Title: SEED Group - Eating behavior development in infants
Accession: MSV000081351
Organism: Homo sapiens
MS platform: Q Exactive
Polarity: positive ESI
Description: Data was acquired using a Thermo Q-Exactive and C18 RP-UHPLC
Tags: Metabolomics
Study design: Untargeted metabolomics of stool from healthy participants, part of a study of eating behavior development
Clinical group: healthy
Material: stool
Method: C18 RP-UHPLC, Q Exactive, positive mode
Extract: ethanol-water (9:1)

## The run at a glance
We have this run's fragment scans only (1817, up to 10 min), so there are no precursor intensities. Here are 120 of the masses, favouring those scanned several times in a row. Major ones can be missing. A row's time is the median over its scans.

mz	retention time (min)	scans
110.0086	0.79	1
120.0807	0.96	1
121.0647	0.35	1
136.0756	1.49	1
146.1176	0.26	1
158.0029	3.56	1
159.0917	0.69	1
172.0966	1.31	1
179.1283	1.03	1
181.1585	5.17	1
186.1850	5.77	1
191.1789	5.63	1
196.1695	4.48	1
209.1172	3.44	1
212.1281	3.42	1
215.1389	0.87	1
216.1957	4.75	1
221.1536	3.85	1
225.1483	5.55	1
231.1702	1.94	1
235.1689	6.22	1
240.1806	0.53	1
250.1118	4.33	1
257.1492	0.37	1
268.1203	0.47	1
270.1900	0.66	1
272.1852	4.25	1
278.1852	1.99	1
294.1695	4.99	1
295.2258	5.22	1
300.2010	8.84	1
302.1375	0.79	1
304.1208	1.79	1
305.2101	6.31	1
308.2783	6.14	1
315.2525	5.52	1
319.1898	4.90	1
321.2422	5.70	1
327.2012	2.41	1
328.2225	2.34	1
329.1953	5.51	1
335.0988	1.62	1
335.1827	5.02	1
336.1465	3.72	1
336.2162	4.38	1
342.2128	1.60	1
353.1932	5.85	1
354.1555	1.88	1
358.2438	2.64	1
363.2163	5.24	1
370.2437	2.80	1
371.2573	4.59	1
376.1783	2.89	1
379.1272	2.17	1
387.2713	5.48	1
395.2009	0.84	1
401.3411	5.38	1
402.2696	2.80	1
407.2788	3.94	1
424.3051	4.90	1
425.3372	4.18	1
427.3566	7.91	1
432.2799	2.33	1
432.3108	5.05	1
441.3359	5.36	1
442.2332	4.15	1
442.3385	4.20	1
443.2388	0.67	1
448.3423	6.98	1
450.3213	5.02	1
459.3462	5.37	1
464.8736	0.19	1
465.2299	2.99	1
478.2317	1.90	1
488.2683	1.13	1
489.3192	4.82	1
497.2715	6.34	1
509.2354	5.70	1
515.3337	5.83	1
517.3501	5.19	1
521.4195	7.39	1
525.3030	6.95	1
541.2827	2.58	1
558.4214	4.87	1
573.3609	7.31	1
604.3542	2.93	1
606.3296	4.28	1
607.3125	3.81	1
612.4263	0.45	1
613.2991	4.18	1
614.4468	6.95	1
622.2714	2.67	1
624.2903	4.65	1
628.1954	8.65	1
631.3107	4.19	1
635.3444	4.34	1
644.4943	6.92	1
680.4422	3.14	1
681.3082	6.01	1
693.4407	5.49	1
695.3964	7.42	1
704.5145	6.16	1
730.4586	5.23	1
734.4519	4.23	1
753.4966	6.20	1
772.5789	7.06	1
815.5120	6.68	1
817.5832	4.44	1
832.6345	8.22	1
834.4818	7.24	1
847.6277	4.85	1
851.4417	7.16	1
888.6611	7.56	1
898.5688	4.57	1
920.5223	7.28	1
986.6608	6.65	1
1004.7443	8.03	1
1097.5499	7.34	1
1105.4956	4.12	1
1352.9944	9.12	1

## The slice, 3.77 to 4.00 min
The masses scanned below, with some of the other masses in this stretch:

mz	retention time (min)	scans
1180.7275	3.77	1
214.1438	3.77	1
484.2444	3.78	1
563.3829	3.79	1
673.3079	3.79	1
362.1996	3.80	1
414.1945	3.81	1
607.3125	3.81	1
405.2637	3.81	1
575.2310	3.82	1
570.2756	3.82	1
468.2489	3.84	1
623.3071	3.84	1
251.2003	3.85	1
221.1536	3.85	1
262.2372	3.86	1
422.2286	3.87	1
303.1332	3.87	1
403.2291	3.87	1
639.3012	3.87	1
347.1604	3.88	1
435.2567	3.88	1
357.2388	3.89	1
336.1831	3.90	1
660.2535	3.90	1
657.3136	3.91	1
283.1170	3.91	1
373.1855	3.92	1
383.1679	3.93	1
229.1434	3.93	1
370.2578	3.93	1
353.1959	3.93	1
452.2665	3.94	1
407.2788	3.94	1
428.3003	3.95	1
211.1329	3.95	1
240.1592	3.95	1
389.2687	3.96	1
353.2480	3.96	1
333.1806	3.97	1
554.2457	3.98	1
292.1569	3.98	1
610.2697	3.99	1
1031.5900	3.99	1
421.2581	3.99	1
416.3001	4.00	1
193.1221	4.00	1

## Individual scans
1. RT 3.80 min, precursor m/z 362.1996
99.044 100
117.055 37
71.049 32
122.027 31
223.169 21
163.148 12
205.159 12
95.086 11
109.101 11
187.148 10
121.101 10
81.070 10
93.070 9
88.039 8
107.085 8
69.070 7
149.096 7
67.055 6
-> Ion C17H32NO5S+, likely [M+H]+ of C17H31NO5S; structure open.
Peak assignments:
67.055: C5H7+
69.070: C5H9+
71.049: C4H7O+
81.070: C6H9+
88.039: C3H6NO2+
93.070: C7H9+
95.086: C7H11+
99.044: C5H7O2+
107.085: C8H11+
109.101: C8H13+
117.055: C5H9O3+
122.027: C3H8NO2S+
149.096: C10H13O+
163.148: C12H19+ (loss of C5H13NO5S)
187.148: C14H19+
205.159: C14H21O+
223.169: C14H23O2+ (loss of C3H9NO3S)

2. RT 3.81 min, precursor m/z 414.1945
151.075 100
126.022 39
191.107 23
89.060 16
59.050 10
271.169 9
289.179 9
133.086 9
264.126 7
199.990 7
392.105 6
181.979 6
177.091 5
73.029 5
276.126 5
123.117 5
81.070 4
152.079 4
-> Ion C20H32NO6S+, likely [M+H]+ of C20H31NO6S; structure open.
Candidates for C20H31NO6S [M+H]+, with the chance of each:
Cc1c(O)cc2c(c1C)OC(C)(CCCC(C)C(=O)NCCS(=O)(=O)O)CC2 (in silico): 0.21
not listed: 0.79
Peak assignments:
59.050: C3H7O+
73.029: C3H5O2+
81.070: C6H9+
89.060: C4H9O2+
123.117: C9H15+
126.022: C2H8NO3S+
133.086: C6H13O3+
151.075: C9H11O2+
177.091: C11H13O2+
191.107: C12H15O2+
264.126: C11H22NO4S+ (loss of C9H10O2)
271.169: C18H23O2+
276.126: C12H22NO4S+ (loss of C8H10O2)
289.179: C18H25O3+ (loss of C2H7NO3S)

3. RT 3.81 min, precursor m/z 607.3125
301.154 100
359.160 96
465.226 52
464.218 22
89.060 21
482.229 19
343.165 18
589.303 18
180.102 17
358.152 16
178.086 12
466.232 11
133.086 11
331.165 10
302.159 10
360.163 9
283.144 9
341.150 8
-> Ion C33H43N4O7+, likely [M+H]+ of C33H42N4O7; structure open.
Candidates for C33H42N4O7 [M+H]+, with the chance of each:
CCC1=C(C)C(Cc2[nH]c(CC3=C(CCC(=O)O)C(=CO)C(C=C4NC(=O)C(C)C4CC)N3)c(CCC(=O)O)c2C)=NC1=O: 0.15
C=CC1=C(C)C(Cc2[nH]c(Cc3[nH]c(C=C4NC(=O)C(C)C4CC)c(C)c3CC(O)C(=O)O)c(CCC(=O)O)c2C)NC1=O: 0.06
CCC1=C(C)C(Cc2[nH]c(CC34NC(C=C5NC(=O)C(C)C5CC)=C(C)C3(CCC(=O)O)O4)c(CCC(=O)O)c2C)=NC1=O: 0.05
not listed: 0.74
Peak assignments:
178.086: C10H12NO2+
180.102: C10H14NO2+
283.144: C17H19N2O2+
301.154: C17H21N2O3+
331.165: C18H23N2O4+
341.150: C19H21N2O4+
343.165: C19H23N2O4+
358.152: C19H22N2O5+•
359.160: C19H23N2O5+
464.218: C26H30N3O5+ (loss of C7H13NO2)
466.232: C26H32N3O5+ (loss of C7H11NO2)
482.229: C26H32N3O6+ (loss of C7H11NO)
589.303: C33H41N4O6+ (loss of H2O)

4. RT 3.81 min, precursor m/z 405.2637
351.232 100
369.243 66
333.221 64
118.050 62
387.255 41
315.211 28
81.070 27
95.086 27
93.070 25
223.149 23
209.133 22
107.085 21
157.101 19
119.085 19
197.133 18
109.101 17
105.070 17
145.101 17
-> Neutral losses: H2O to 387.255, 2 H2O to 369.243, 3 H2O to 351.232. By mass alone: 157.101 C12H13+, 145.101 C11H13+, 119.085 C9H11+, 118.050 C4H8NO3+, 109.101 C8H13+, 107.085 C8H11+, 105.070 C8H9+, 95.086 C7H11+, 93.070 C7H9+, 81.070 C6H9+.

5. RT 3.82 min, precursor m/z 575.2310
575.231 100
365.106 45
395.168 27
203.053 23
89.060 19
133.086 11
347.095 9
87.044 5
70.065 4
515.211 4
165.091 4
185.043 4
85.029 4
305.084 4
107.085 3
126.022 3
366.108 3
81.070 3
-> Ion C24H40NaO14+, likely [M+Na]+ of C24H40O14; structure open.
Peak assignments:
81.070: C6H9+
85.029: C4H5O2+
87.044: C4H7O2+
89.060: C4H9O2+
107.085: C8H11+
133.086: C6H13O3+
165.091: C10H13O2+
185.043: C6H10NaO5+
203.053: C6H12NaO6+
305.084: C10H18NaO9+
347.095: C12H20NaO10+
365.106: C12H22NaO11+
395.168: C18H28NaO8+ (loss of C6H12O6)
515.211: C22H36NaO12+ (loss of C2H4O2)
575.231: precursor

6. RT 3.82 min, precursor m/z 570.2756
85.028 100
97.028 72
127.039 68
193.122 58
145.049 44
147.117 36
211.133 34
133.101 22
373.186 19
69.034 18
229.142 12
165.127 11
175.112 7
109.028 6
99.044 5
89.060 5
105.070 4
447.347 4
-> Appears at about the same time as scan 5, and the two masses fit one molecule, C24H40O14, as [M+Na]+ there and [M+NH4]+ here. So this ion is probably C24H44NO14+.
Peak assignments:
69.034: C4H5O+
85.028: C4H5O2+
89.060: C4H9O2+
97.028: C5H5O2+
99.044: C5H7O2+
105.070: C8H9+
109.028: C6H5O2+
127.039: C6H7O3+
133.101: C10H13+
145.049: C6H9O4+
147.117: C11H15+
165.127: C11H17O+
175.112: C12H15O+
193.122: C12H17O2+
211.133: C12H19O3+
229.142: C12H21O4+
373.186: C18H29O8+ (loss of C6H15NO6)

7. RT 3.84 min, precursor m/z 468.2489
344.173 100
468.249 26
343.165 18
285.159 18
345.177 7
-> Ion formula probably C26H34N3O5+. This scan alone may not settle the call.
Peak assignments:
285.159: C17H21N2O2+ (loss of C9H13NO3)
343.165: C19H23N2O4+ (loss of C7H11NO)
344.173: C19H24N2O4+•
468.249: precursor

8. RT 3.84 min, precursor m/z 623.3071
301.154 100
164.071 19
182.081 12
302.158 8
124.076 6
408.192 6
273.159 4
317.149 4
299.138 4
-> Ion C33H43N4O8+, likely [M+H]+ of C33H42N4O8; structure open.
Peak assignments:
124.076: C7H10NO+
164.071: C9H10NO2+
182.081: C9H12NO3+
273.159: C16H21N2O2+
299.138: C17H19N2O3+
301.154: C17H21N2O3+
317.149: C17H21N2O4+
408.192: C23H26N3O4+

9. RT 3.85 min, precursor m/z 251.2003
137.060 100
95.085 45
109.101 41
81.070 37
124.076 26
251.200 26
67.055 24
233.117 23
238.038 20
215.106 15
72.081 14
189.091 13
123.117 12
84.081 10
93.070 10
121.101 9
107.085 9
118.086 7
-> By mass alone: 123.117 C9H15+, 109.101 C8H13+, 107.085 C8H11+, 95.085 C7H11+, 93.070 C7H9+, 81.070 C6H9+, 72.081 C4H10N+, 67.055 C5H7+.

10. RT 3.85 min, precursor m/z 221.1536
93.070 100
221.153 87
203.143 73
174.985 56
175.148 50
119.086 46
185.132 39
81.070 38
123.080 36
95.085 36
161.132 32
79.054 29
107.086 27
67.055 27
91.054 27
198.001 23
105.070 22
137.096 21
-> Composition C14H21O2+; not identified further.
Peak assignments:
67.055: C5H7+ (loss of C9H14O2)
79.054: C6H7+ (loss of C8H14O2)
81.070: C6H9+ (loss of C8H12O2)
91.054: C7H7+ (loss of C7H14O2)
93.070: C7H9+ (loss of C7H12O2)
95.085: C7H11+ (loss of C7H10O2)
105.070: C8H9+ (loss of C6H12O2)
107.086: C8H11+ (loss of C6H10O2)
119.086: C9H11+ (loss of C5H10O2)
123.080: C8H11O+ (loss of C6H10O)
137.096: C9H13O+ (loss of C5H8O)
161.132: C12H17+ (loss of C2H4O2)
175.148: C13H19+ (loss of CH2O2)
185.132: C14H17+ (loss of 2 H2O)
203.143: C14H19O+ (loss of H2O)
221.153: precursor

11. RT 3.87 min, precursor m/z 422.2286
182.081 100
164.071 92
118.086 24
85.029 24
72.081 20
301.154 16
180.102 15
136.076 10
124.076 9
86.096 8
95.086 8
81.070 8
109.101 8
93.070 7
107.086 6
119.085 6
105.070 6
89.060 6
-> By mass alone: 136.076 C8H10NO+, 124.076 C7H10NO+, 119.085 C9H11+, 118.086 C5H12NO2+, 109.101 C8H13+, 107.086 C8H11+, 105.070 C8H9+, 95.086 C7H11+, 93.070 C7H9+, 89.060 C4H9O2+, 86.096 C5H12N+, 85.029 C4H5O2+, 81.070 C6H9+, 72.081 C4H10N+. Candidate ion formulas, none certain: C21H32N3O6+ 0.49.

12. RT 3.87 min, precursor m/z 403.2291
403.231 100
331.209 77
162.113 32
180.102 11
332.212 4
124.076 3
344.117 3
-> Ion C18H36NaO8+, likely [M+Na]+ of C18H36O8; structure open. This scan alone may not settle the call.
Candidates for C18H36O8 [M+Na]+, with the chance of each:
CCC(C)COCCOCCOCCOCCOCCOCCC(=O)O: 0.32
CCCCCOCCOCCOCCOCCOCCOCCC(=O)O: 0.17
CC(O)COC(C)COC(C)COC(C)COC(C)COCCC(=O)O: 0.04
not listed: 0.47
Peak assignments:
331.209: C15H32NaO6+ (loss of C3H4O2)
403.231: precursor

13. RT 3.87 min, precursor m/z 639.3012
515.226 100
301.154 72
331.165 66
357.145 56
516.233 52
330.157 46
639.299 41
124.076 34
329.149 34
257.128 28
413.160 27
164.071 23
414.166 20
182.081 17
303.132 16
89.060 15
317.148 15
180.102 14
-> By mass alone: 124.076 C7H10NO+, 89.060 C4H9O2+.

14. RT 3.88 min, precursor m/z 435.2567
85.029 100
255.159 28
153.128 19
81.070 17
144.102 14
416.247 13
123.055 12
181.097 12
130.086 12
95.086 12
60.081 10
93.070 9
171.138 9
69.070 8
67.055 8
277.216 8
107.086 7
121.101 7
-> By mass alone: 171.138 C10H19O2+, 153.128 C10H17O+, 144.102 C7H14NO2+, 130.086 C6H12NO2+, 123.055 C6H7N2O+, 107.086 C8H11+, 95.086 C7H11+, 93.070 C7H9+, 85.029 C4H5O2+, 81.070 C6H9+, 69.070 C5H9+, 67.055 C5H7+, 60.081 C3H10N+. Possible markers: 85.029 (the acylcarnitine marker).

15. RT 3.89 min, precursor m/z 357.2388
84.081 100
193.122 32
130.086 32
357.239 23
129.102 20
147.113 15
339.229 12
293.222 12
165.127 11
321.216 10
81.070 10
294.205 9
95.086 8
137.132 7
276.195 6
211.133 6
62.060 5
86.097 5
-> Level 3: related to FA 12:2 amide of lysine, with +O2 (+31.9898 Da). Likely C18H32N2O5, observed as [M+H]+. The formula is firmer than the structure.
Peak assignments:
81.070: C6H9+
84.081: C5H10N+
86.097: C5H12N+
95.086: C7H11+
129.102: C6H13N2O+
130.086: C6H12NO2+
147.113: C6H15N2O2+
193.122: C12H17O2+ (loss of C6H16N2O3)
211.133: C12H19O3+ (loss of C6H14N2O2)
294.205: C17H28NO3+ (loss of CH5NO2)
321.216: C18H29N2O3+ (loss of 2 H2O)
339.229: C18H31N2O4+ (loss of H2O)
357.239: precursor

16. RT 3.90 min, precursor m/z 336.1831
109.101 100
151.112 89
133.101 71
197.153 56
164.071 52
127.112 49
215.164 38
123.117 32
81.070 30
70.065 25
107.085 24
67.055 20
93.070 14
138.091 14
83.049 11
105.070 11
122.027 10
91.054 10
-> Candidate ion formulas, none certain: C15H30NO5S+ 0.79. The first would be C15H29NO5S as [M+H]+. If C15H30NO5S+: assigned ions: 215.164 C12H23O3+, 197.153 C12H21O2+, 164.071 C9H10NO2+, 151.112 C10H15O+, 138.091 C8H12NO+, 133.101 C10H13+, 127.112 C8H15O+, 123.117 C9H15+, 122.027 C3H8NO2S+, 109.101 C8H13+, 107.085 C8H11+, 105.070 C8H9+, 93.070 C7H9+, 91.054 C7H7+, 83.049 C5H7O+, 81.070 C6H9+, 70.065 C4H8N+, 67.055 C5H7+.

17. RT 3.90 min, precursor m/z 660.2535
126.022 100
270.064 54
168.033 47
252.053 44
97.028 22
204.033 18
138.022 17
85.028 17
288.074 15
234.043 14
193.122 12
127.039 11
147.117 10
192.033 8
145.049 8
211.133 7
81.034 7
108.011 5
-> By mass alone: 147.117 C11H15+, 127.039 C6H7O3+, 97.028 C5H5O2+, 85.028 C4H5O2+, 81.034 C5H5O+.

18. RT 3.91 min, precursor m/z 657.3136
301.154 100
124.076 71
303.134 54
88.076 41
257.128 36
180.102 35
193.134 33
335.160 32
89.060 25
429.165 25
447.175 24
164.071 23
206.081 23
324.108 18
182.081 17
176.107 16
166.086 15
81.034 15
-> By mass alone: 124.076 C7H10NO+, 89.060 C4H9O2+, 88.076 C4H10NO+, 81.034 C5H5O+. Possible markers: 89.060 (polyethylene glycol unit).

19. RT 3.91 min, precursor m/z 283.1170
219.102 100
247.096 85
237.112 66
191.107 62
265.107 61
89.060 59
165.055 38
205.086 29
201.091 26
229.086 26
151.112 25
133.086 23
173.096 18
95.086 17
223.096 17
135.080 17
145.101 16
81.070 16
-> Best formula C14H18O6 as [M+H]+; not identified further.
Peak assignments:
81.070: C6H9+
89.060: C4H9O2+ (loss of C10H10O4)
95.086: C7H11+ (loss of C7H8O6)
133.086: C6H13O3+ (loss of C8H6O3)
135.080: C9H11O+ (loss of C5H8O5)
145.101: C11H13+ (loss of C3H6O6)
151.112: C10H15O+ (loss of C4H4O5)
165.055: C9H9O3+ (loss of C5H10O3)
173.096: C12H13O+ (loss of C2H6O5)
191.107: C12H15O2+ (loss of C2H4O4)
201.091: C13H13O2+
205.086: C12H13O3+ (loss of C2H6O3)
219.102: C13H15O3+ (loss of CH2O2 + H2O)
223.096: C12H15O4+ (loss of C2H4O2)
229.086: C14H13O3+ (loss of 3 H2O)
237.112: C13H17O4+ (loss of CH2O2)
247.096: C14H15O4+ (loss of 2 H2O)
265.107: C14H17O5+ (loss of H2O)

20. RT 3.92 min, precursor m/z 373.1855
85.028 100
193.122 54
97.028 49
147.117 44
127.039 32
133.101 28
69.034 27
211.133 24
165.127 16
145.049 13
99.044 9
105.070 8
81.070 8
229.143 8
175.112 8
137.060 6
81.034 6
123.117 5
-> Composition C18H29O8+; not identified further.
Peak assignments:
69.034: C4H5O+
81.034: C5H5O+
81.070: C6H9+
85.028: C4H5O2+
97.028: C5H5O2+
99.044: C5H7O2+
105.070: C8H9+
123.117: C9H15+
127.039: C6H7O3+
133.101: C10H13+
137.060: C8H9O2+
145.049: C6H9O4+
147.117: C11H15+
165.127: C11H17O+
175.112: C12H15O+ (loss of C6H14O7)
193.122: C12H17O2+ (loss of C6H12O6)
211.133: C12H19O3+ (loss of C6H10O5)
229.143: C12H21O4+ (loss of C6H8O4)

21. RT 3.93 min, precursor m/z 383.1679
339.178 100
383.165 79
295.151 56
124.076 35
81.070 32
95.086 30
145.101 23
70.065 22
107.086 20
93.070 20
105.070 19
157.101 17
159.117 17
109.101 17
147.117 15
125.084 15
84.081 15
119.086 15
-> Neutral losses: CO2 to 339.178. By mass alone: 159.117 C12H15+, 157.101 C12H13+, 147.117 C11H15+, 145.101 C11H13+, 124.076 C7H10NO+, 119.086 C9H11+, 109.101 C8H13+, 107.086 C8H11+, 105.070 C8H9+, 95.086 C7H11+, 93.070 C7H9+, 84.081 C5H10N+, 81.070 C6H9+, 70.065 C4H8N+. Possible markers: 70.065 (proline immonium).

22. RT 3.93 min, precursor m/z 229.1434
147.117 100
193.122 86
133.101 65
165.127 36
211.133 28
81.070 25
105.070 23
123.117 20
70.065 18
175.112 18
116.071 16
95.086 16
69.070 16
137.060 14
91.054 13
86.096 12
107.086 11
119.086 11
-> Neutral losses: H2O to 211.133, 2 H2O to 193.122, 3 H2O to 175.112, CH2O2 + H2O to 165.127. By mass alone: 165.127 C11H17O+, 123.117 C9H15+, 107.086 C8H11+, 95.086 C7H11+, 86.096 C5H12N+, 81.070 C6H9+, 70.065 C4H8N+, 69.070 C5H9+. Possible markers: 70.065 (proline immonium).

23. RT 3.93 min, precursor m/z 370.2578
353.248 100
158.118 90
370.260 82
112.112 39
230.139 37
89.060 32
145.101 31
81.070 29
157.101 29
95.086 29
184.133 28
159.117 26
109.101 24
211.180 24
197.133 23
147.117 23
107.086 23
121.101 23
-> Ion formula probably C20H36NO5+.
Peak assignments:
81.070: C6H9+
95.086: C7H11+
107.086: C8H11+
109.101: C8H13+
112.112: C7H14N+
145.101: C11H13+
147.117: C11H15+
157.101: C12H13+
158.118: C8H16NO2+
159.117: C12H15+
184.133: C10H18NO2+ (loss of C10H18O3)
197.133: C15H17+
230.139: C11H20NO4+ (loss of C9H16O)
370.260: precursor

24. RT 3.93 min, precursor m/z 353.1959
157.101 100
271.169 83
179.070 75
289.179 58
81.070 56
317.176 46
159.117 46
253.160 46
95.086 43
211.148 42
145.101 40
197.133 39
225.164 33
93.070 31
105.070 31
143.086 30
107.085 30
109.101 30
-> Ion formula probably C19H29O6+.
Peak assignments:
81.070: C6H9+
93.070: C7H9+
95.086: C7H11+
105.070: C8H9+
107.085: C8H11+
109.101: C8H13+
143.086: C11H11+
145.101: C11H13+
157.101: C12H13+ (loss of C7H16O6)
159.117: C12H15+ (loss of C7H14O6)
179.070: C10H11O3+ (loss of C9H18O3)
211.148: C16H19+
225.164: C17H21+
253.160: C18H21O+
271.169: C18H23O2+
289.179: C18H25O3+ (loss of CH2O2 + H2O)
317.176: C19H25O4+ (loss of 2 H2O)

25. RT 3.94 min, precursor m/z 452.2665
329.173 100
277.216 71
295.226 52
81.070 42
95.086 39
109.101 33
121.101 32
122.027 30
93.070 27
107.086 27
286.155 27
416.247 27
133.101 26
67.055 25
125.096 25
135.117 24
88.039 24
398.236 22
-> Ion C21H42NO7S+, likely [M+H]+ of C21H41NO7S; structure open.
Peak assignments:
67.055: C5H7+
81.070: C6H9+
88.039: C3H6NO2+
93.070: C7H9+
95.086: C7H11+
107.086: C8H11+
109.101: C8H13+
122.027: C3H8NO2S+
125.096: C8H13O+
133.101: C10H13+
135.117: C10H15+
277.216: C18H29O2+
295.226: C18H31O3+
398.236: C21H36NO4S+ (loss of 3 H2O)
416.247: C21H38NO5S+ (loss of 2 H2O)

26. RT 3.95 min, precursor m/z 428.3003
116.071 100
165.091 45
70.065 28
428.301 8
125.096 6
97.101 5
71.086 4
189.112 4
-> Composition C23H42NO6+; not identified further. Class: Carboxylic acids and derivatives.
Peak assignments:
70.065: C4H8N+
71.086: C5H11+
97.101: C7H13+
116.071: C5H10NO2+
125.096: C8H13O+
165.091: C10H13O2+
189.112: C9H17O4+
428.301: precursor

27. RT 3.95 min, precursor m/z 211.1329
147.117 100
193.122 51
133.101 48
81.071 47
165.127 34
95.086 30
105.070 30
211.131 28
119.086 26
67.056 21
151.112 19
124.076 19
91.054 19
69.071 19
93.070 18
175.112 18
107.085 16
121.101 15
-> Neutral losses: H2O to 193.122, CH2O2 to 165.127, C2H4O2 to 151.112, CH2O2 + H2O to 147.117. By mass alone: 165.127 C11H17O+, 151.112 C10H15O+, 147.117 C11H15+, 133.101 C10H13+, 119.086 C9H11+, 107.085 C8H11+, 105.070 C8H9+, 95.086 C7H11+, 93.070 C7H9+, 91.054 C7H7+. Possible markers: 91.054 (benzyl or tropylium).

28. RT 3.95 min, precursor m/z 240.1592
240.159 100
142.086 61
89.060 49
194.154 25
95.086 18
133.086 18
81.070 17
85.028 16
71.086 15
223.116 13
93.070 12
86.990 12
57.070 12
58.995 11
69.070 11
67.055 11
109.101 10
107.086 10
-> Ion C13H22NO3+, likely [M+H]+ of C13H21NO3; structure open.
Peak assignments:
57.070: C4H9+ (loss of C9H13NO3)
67.055: C5H7+ (loss of C8H15NO3)
69.070: C5H9+ (loss of C8H13NO3)
71.086: C5H11+ (loss of C8H11NO3)
81.070: C6H9+ (loss of C7H13NO3)
85.028: C4H5O2+ (loss of C9H17NO)
93.070: C7H9+ (loss of C6H13NO3)
95.086: C7H11+ (loss of C6H11NO3)
107.086: C8H11+ (loss of C5H11NO3)
109.101: C8H13+ (loss of C5H9NO3)
142.086: C7H12NO2+ (loss of C6H10O)
194.154: C12H20NO+ (loss of CH2O2)
240.159: precursor

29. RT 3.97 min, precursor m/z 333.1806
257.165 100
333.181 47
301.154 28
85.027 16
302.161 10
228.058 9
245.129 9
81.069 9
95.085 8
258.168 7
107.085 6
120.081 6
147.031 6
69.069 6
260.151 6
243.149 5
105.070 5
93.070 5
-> Ion formula probably C18H25N2O4+.
Peak assignments:
69.069: C5H9+
81.069: C6H9+
85.027: C4H5O2+
93.070: C7H9+
95.085: C7H11+
105.070: C8H9+
107.085: C8H11+
120.081: C8H10N+
243.149: C15H19N2O+ (loss of C3H6O3)
245.129: C14H17N2O2+ (loss of C4H8O2)
257.165: C16H21N2O+ (loss of C2H4O3)
301.154: C17H21N2O3+ (loss of CH4O)
333.181: precursor

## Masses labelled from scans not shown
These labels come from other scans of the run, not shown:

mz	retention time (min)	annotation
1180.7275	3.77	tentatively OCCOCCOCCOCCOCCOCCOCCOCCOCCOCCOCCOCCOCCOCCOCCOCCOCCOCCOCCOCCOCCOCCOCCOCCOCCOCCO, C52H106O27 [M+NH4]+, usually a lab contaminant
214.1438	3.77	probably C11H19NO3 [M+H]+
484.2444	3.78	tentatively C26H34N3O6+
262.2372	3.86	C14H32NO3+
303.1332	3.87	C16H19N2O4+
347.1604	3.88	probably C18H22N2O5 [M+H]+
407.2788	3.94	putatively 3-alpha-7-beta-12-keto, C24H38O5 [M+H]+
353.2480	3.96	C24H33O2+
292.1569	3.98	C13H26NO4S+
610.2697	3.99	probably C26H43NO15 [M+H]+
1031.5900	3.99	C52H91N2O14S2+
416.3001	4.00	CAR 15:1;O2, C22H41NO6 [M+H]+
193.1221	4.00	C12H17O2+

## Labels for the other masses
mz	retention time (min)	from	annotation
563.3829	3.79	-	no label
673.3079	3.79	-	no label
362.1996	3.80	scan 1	probably C17H31NO5S [M+H]+
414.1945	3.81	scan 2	probably C20H31NO6S [M+H]+
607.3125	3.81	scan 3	probably C33H42N4O7 [M+H]+
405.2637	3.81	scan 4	no label
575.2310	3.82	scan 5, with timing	probably [M+Na]+ of the molecule that gives 570.2756 (C24H40O14)
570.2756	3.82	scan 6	probably C24H40O14 [M+NH4]+
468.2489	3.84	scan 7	tentatively C26H34N3O5+
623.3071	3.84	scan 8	probably C33H42N4O8 [M+H]+
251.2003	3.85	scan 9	no label
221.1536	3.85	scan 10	C14H21O2+
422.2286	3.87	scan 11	no label
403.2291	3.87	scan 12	probably C18H36O8 [M+Na]+
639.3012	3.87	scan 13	no label
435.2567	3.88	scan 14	no label
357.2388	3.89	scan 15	probably C18H32N2O5 [M+H]+
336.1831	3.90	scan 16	no label
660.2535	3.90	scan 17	no label
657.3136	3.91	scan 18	no label
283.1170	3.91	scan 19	probably C14H18O6 [M+H]+
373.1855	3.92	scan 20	C18H29O8+
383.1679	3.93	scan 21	no label
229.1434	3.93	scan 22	no label
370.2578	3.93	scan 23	tentatively C20H36NO5+
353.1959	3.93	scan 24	tentatively C19H29O6+
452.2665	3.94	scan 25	probably C21H41NO7S [M+H]+
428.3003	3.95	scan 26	C23H42NO6+
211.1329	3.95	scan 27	no label
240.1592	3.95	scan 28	probably C13H21NO3 [M+H]+
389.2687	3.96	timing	probably [M+H-H2O]+ of the molecule that gives 407.2788 (putatively 3-alpha-7-beta-12-keto)
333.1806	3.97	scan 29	tentatively C18H25N2O4+
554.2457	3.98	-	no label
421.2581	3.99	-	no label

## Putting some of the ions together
- At 3.82 min, 2 masses probably come from one molecule, C24H40O14: 570.2756 [M+NH4]+ and 575.2310 [M+Na]+.
- At 3.94 min, 2 masses probably come from one molecule, putatively 3-alpha-7-beta-12-keto (C24H38O5): 407.2788 [M+H]+ and 389.2687 [M+H-H2O]+.